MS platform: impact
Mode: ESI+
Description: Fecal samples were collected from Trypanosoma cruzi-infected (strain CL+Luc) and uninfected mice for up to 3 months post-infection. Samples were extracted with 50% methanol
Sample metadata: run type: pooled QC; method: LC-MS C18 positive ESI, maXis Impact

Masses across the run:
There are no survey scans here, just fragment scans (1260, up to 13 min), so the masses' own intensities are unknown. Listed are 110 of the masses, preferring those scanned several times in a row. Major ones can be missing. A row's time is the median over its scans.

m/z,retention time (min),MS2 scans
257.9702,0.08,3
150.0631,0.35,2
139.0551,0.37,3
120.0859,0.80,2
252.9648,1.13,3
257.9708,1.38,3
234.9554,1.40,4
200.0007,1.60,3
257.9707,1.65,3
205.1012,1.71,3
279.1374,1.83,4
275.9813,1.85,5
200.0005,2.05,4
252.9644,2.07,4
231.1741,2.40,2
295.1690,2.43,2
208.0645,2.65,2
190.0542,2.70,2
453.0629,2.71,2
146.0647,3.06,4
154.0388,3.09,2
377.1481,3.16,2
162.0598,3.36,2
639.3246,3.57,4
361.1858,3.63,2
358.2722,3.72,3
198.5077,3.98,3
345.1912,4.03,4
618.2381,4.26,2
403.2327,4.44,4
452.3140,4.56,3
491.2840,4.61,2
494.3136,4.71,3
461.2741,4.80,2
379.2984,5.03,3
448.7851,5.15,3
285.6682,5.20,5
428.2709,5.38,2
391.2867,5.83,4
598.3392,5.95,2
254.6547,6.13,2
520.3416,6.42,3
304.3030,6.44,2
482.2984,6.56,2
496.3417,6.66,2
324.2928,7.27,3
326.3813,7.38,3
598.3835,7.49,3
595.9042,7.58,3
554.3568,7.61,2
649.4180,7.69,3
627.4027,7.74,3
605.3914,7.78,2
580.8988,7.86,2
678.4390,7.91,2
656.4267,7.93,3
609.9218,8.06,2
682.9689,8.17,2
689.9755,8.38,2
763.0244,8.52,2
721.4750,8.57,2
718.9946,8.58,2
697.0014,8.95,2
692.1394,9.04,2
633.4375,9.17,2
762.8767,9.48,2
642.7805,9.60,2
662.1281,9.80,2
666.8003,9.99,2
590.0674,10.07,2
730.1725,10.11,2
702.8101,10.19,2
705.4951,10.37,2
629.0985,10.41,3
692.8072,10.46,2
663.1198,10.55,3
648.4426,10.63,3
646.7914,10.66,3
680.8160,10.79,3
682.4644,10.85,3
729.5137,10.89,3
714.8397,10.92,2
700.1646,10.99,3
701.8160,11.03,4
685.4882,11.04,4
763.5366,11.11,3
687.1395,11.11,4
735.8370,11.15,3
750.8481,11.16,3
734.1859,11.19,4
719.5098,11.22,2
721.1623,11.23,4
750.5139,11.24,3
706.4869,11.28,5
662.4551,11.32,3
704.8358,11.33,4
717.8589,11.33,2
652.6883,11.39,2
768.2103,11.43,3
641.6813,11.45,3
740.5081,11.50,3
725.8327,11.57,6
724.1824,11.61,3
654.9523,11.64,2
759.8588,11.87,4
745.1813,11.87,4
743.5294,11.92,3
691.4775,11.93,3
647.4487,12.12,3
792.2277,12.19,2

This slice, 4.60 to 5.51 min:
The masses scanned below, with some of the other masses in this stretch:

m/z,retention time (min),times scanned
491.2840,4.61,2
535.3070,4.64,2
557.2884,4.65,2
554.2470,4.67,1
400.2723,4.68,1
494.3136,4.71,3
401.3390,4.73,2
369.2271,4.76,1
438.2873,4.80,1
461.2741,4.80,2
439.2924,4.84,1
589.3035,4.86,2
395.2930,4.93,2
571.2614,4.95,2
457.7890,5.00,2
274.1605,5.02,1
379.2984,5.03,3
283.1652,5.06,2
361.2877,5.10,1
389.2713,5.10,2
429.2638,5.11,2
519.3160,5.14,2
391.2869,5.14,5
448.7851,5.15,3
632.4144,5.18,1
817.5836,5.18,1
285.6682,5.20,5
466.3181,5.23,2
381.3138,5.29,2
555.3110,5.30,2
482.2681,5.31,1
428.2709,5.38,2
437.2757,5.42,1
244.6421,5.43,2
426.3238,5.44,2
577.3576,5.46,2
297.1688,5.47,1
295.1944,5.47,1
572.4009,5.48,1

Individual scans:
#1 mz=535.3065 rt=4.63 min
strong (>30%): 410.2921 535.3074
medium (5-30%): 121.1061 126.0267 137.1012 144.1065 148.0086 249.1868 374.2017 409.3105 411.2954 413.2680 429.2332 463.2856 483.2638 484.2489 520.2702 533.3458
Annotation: Best ion formula, uncertain: C25H47N2O8S+. Confidence 0.64.
Ranked candidates for C25H46N2O8S [M+H]+: 0.22 C[N+](C)(C)CC(CC(=O)[O-])OC(=O)CCCCCCCC=CCCCCCC(=O)NCCS(=O)(=O)O (in silico); 0.78 something else
Fragment ions: 148.0086 C4H6NO3S+; 249.1868 C16H25O2+; 374.2017 C18H32NO5S+ (loss of C7H15NO3)

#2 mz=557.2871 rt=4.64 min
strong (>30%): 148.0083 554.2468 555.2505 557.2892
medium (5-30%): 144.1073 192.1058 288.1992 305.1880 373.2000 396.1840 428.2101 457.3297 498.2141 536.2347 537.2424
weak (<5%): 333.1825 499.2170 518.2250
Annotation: Best ion formula, uncertain: C25H46N2NaO8S+. This ion alone may not settle the call.

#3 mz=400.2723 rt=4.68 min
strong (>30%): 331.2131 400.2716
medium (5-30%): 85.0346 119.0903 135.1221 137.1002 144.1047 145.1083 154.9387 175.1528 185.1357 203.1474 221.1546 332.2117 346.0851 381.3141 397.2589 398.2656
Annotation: Best ion formula, uncertain: C21H38NO6+. Confidence 0.75.
Fragment ions: 221.1546 C14H21O2+ (loss of C7H17NO4); 331.2131 C17H31O6+ (loss of C4H7N); 332.2117 C16H30NO6+ (loss of C5H8)

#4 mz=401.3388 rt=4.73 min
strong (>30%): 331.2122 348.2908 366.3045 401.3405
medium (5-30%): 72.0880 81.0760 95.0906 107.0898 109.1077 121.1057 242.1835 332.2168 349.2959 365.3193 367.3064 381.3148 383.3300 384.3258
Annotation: Likely formula C22H44N2O4 ([M+H]+, ion C22H45N2O4+).

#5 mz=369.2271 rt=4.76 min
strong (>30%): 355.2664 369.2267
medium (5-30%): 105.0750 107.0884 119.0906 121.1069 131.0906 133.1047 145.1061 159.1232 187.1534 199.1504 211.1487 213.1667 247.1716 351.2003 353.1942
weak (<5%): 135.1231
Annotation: The ion is C18H34NaO6+. This ion alone may not settle the call.

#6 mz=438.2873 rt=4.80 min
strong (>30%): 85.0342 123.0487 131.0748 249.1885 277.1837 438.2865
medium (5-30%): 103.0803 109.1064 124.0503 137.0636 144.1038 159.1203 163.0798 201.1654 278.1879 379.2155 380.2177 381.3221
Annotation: Likely formula C24H39NO6 ([M+H]+, ion C24H40NO6+). This scan alone may not settle the call. Confidence 0.71.
Ranked candidates for C24H39NO6 [M+H]+: 0.07 C[N+](C)(C)CC(CC(=O)[O-])OC(=O)CCCCCCCCCCc1ccc(O)c(O)c1 (in silico); 0.03 C[N+](C)(C)CC(CC(=O)[O-])OC(=O)CCCCCCCCCCc1cc(O)cc(O)c1 (in silico); 0.90 something else
Fragment ions: 144.1038 C7H14NO2+; 201.1654 C15H21+; 249.1885 C16H25O2+ (loss of C8H15NO4); 277.1837 C17H25O3+ (loss of C7H15NO3); 379.2155 C21H31O6+ (loss of C3H9N); 438.2865 precursor

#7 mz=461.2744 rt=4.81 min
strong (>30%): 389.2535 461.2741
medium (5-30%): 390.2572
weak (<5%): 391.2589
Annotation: Likely formula C21H42O9 ([M+Na]+, ion C21H42NaO9+). Confidence 0.78.
Ranked candidates for C21H42O9 [M+Na]+: 0.24 CC(O)COC(C)COC(C)COC(C)COC(C)COC(C)COCCC(=O)O; 0.11 CC(O)COC(C)COC(C)COC(C)COC(C)COC(C)COC(C)C(=O)O (in silico); 0.65 something else

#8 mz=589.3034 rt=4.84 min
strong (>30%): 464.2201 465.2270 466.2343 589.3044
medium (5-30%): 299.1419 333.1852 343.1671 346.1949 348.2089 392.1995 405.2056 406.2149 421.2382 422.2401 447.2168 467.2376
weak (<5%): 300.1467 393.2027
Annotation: Likely formula C33H40N4O6 ([M+H]+, ion C33H41N4O6+). Confidence 0.87. Likely class: Tetrapyrroles and derivatives.
Ranked candidates for C33H40N4O6 [M+H]+: 0.13 CC=C1C(=CC2=NC(=Cc3[nH]c(CC4NC(=O)C(CC)=C4C)c(C)c3CCC(=O)O)C(CCC(=O)O)=C2C)NC(=O)C1C (in silico); 0.87 something else
Fragment ions: 299.1419 C17H19N2O3+; 343.1671 C19H23N2O4+; 346.1949 C22H24N3O+; 348.2089 C22H26N3O+; 392.1995 C23H26N3O3+ (loss of C10H15NO3); 406.2149 C24H28N3O3+ (loss of C9H13NO3); 447.2168 C28H31O5+ (loss of C5H10N4O); 464.2201 C26H30N3O5+ (loss of C7H11NO); 465.2270 C28H33O6+ (loss of C5H8N4); 466.2343 C26H32N3O5+ (loss of C7H9NO); 589.3044 precursor

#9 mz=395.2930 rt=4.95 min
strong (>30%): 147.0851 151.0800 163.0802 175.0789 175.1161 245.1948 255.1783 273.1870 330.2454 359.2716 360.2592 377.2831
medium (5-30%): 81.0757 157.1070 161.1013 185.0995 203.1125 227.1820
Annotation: Mass differences fit H2O to 377.2831, 2 H2O to 359.2716.

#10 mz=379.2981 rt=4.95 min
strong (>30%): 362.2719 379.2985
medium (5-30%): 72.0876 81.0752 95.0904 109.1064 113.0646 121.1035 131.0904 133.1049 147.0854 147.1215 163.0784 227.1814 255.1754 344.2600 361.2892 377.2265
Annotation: Best ion formula, uncertain: C22H39N2O3+.

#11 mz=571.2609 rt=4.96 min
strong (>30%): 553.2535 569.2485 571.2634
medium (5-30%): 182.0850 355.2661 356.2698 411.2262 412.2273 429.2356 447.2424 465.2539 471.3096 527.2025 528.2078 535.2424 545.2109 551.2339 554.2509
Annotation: Mass differences fit H2O to 553.2535, 2 H2O to 535.2424. Candidate ion formulas, none certain: C28H45O8P2+ 0.76. If right, neutral C28H44O8P2, [M+H]+. If C28H45O8P2+: fragment formulas: 553.2535 C28H43O7P2+, 535.2424 C28H41O6P2+, 527.2025 C25H37O8P2+, 429.2356 C22H39O4P2+, 411.2262 C22H37O3P2+.

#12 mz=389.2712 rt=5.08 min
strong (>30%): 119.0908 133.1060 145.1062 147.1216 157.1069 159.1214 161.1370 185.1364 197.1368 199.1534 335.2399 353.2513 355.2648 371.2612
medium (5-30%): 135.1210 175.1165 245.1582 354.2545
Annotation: Tentatively CC(CCC(=O)O)C1CCC2C3C(=O)C(O)C4CC(O)CCC4(C)C3CCC12C or a related isomer (C24H38O5, [M+H-H2O]+). Much of the strong signal is not assigned to this ion.

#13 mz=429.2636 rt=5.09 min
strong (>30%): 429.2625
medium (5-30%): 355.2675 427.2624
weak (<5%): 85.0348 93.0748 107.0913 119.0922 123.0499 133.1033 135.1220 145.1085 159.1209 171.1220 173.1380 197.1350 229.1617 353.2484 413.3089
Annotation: Best ion formula, uncertain: C24H38NaO5+.

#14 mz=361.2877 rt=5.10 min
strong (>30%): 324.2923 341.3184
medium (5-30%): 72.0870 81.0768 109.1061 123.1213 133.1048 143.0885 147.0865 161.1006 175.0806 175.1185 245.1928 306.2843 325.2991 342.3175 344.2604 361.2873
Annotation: Best ion formula, uncertain: C22H37N2O2+. This scan alone may not settle the call. Much of the strong signal is not assigned to this ion.

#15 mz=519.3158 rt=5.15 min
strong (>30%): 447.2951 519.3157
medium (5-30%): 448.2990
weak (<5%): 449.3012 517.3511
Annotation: Likely formula C24H48O10 ([M+Na]+, ion C24H48NaO10+). Confidence 0.85. Likely class: Carboxylic acids and derivatives.
Ranked candidates for C24H48O10 [M+Na]+: 0.22 CC(O)COC(C)COC(C)COC(C)COC(C)COC(C)COC(C)COCCC(=O)O; 0.04 CC(O)COC(C)COC(C)COC(C)COC(C)COC(C)COC(C)COC(C)C(=O)O (in silico); 0.03 CCCCCCCOCCOCCOCCOCCOCCOCCOCCOCCC(=O)O; 0.03 CC(CO)OCC(C)OCC(C)OCC(C)OCC(C)OCC(C)OCC(C)OCCC(=O)O (in silico); 0.68 something else

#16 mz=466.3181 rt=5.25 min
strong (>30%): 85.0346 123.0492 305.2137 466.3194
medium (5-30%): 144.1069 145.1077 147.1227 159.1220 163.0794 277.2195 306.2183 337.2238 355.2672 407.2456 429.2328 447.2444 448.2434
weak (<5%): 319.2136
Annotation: Likely formula C26H43NO6 ([M+H]+, ion C26H44NO6+).

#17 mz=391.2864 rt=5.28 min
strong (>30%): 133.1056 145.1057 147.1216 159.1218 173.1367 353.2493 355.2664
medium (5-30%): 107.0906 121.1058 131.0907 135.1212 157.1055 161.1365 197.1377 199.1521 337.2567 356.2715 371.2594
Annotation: The ion is C24H39O4+. This scan alone may not settle the call. Much of the strong signal is not assigned to this ion.

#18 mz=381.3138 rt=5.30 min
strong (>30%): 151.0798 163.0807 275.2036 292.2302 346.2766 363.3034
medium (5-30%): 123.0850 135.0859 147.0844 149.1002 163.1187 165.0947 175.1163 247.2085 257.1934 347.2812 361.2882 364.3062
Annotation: Best ion formula, uncertain: C22H41N2O3+. This scan alone may not settle the call. Much of the strong signal is not assigned to this ion.

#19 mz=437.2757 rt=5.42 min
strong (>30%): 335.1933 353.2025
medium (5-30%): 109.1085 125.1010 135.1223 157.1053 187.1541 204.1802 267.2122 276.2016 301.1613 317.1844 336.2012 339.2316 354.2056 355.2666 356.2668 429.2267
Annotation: No confident match or formula.

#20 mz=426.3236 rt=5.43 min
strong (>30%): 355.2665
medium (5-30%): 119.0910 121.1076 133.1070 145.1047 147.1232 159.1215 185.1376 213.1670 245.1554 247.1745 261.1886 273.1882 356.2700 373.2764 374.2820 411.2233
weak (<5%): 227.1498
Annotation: Likely cholic acid, CC(CCC(=O)O)C1CCC2C3C(O)CC4CC(O)CCC4(C)C3CC(O)C12C or a close isomer (C24H40O5, [M+NH4]+). Confidence 0.71. Likely class: Steroids and steroid derivatives. This scan alone may not settle the call.
Ranked candidates for C24H40O5 [M+NH4]+: 0.09 cholic acid, CC(CCC(=O)O)C1CCC2C3C(O)CC4CC(O)CCC4(C)C3CC(O)C12C; 0.05 1,3,12-Trihydroxycholan-24-oic acid, CC(CCC(=O)O)C1CCC2C3CCC4CC(O)CC(O)C4(C)C3CC(O)C12C; 0.03 CC(CCC(=O)O)C1CC(O)C2C3CCC4CC(O)CCC4(C)C3C(O)CC12C; 0.83 something else
Fragment ions: 213.1670 C16H21+; 355.2665 C24H35O2+; 373.2764 C24H37O3+ (loss of 2 H2O + NH3)

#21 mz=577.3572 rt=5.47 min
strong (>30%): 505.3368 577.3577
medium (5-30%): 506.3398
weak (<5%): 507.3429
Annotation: Likely formula C27H54O11 ([M+Na]+, ion C27H54NaO11+). Confidence 0.85. Likely class: Organooxygen compounds. This ion alone may not settle the call.

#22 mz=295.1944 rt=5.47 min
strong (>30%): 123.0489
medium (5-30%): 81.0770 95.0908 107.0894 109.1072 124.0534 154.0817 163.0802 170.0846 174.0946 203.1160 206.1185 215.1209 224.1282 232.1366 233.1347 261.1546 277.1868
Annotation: Candidate ion formulas, none certain: C14H31O4S+ 0.10.

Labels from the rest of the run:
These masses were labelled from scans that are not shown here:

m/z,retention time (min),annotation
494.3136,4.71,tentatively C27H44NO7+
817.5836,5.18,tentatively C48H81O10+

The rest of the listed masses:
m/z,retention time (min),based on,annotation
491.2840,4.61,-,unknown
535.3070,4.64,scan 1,tentatively C25H47N2O8S+
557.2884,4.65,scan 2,tentatively C25H46N2NaO8S+
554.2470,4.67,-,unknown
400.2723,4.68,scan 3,tentatively C21H38NO6+
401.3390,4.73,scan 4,probably C22H44N2O4 [M+H]+
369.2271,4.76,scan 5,probably C18H34NaO6+
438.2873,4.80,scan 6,probably C24H39NO6 [M+H]+
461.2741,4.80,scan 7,probably C21H42O9 [M+Na]+
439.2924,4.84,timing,probably [M+H]+ of the molecule that gives 461.2741 (C21H42O9)
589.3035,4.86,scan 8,probably C33H40N4O6 [M+H]+
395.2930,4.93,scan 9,unknown
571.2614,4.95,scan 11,unknown
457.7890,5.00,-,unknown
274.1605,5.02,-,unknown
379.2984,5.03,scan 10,tentatively C22H39N2O3+
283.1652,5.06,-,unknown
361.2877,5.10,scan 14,tentatively C22H37N2O2+ (the spectrum may be mixed)
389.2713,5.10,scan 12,"tentatively CC(CCC(=O)O)C1CCC2C3C(=O)C(O)C4CC(O)CCC4(C)C3CCC12C or an isomer, C24H38O5 [M+H-H2O]+ (the spectrum may be mixed)"
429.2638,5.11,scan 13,tentatively C24H38NaO5+
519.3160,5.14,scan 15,probably C24H48O10 [M+Na]+
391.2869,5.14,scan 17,probably C24H39O4+ (the spectrum may be mixed)
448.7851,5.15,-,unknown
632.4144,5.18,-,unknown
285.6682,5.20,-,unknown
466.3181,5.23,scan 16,probably C26H43NO6 [M+H]+
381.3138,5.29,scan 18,tentatively C22H41N2O3+ (the spectrum may be mixed)
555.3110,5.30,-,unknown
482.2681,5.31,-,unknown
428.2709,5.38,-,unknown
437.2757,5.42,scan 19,unknown
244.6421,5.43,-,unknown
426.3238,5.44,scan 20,"likely cholic acid or an isomer, C24H40O5 [M+NH4]+"
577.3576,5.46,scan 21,probably C27H54O11 [M+Na]+
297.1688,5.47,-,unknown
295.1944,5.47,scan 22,unknown
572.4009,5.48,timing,probably [M+NH4]+ of the molecule that gives 577.3576 (C27H54O11)

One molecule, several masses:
- At 4.80 min, 2 masses probably come from one molecule, C21H42O9: 461.2741 [M+Na]+ and 439.2924 [M+H]+.
- At 5.46 min, 2 masses probably come from one molecule, C27H54O11: 577.3576 [M+Na]+ and 572.4009 [M+NH4]+.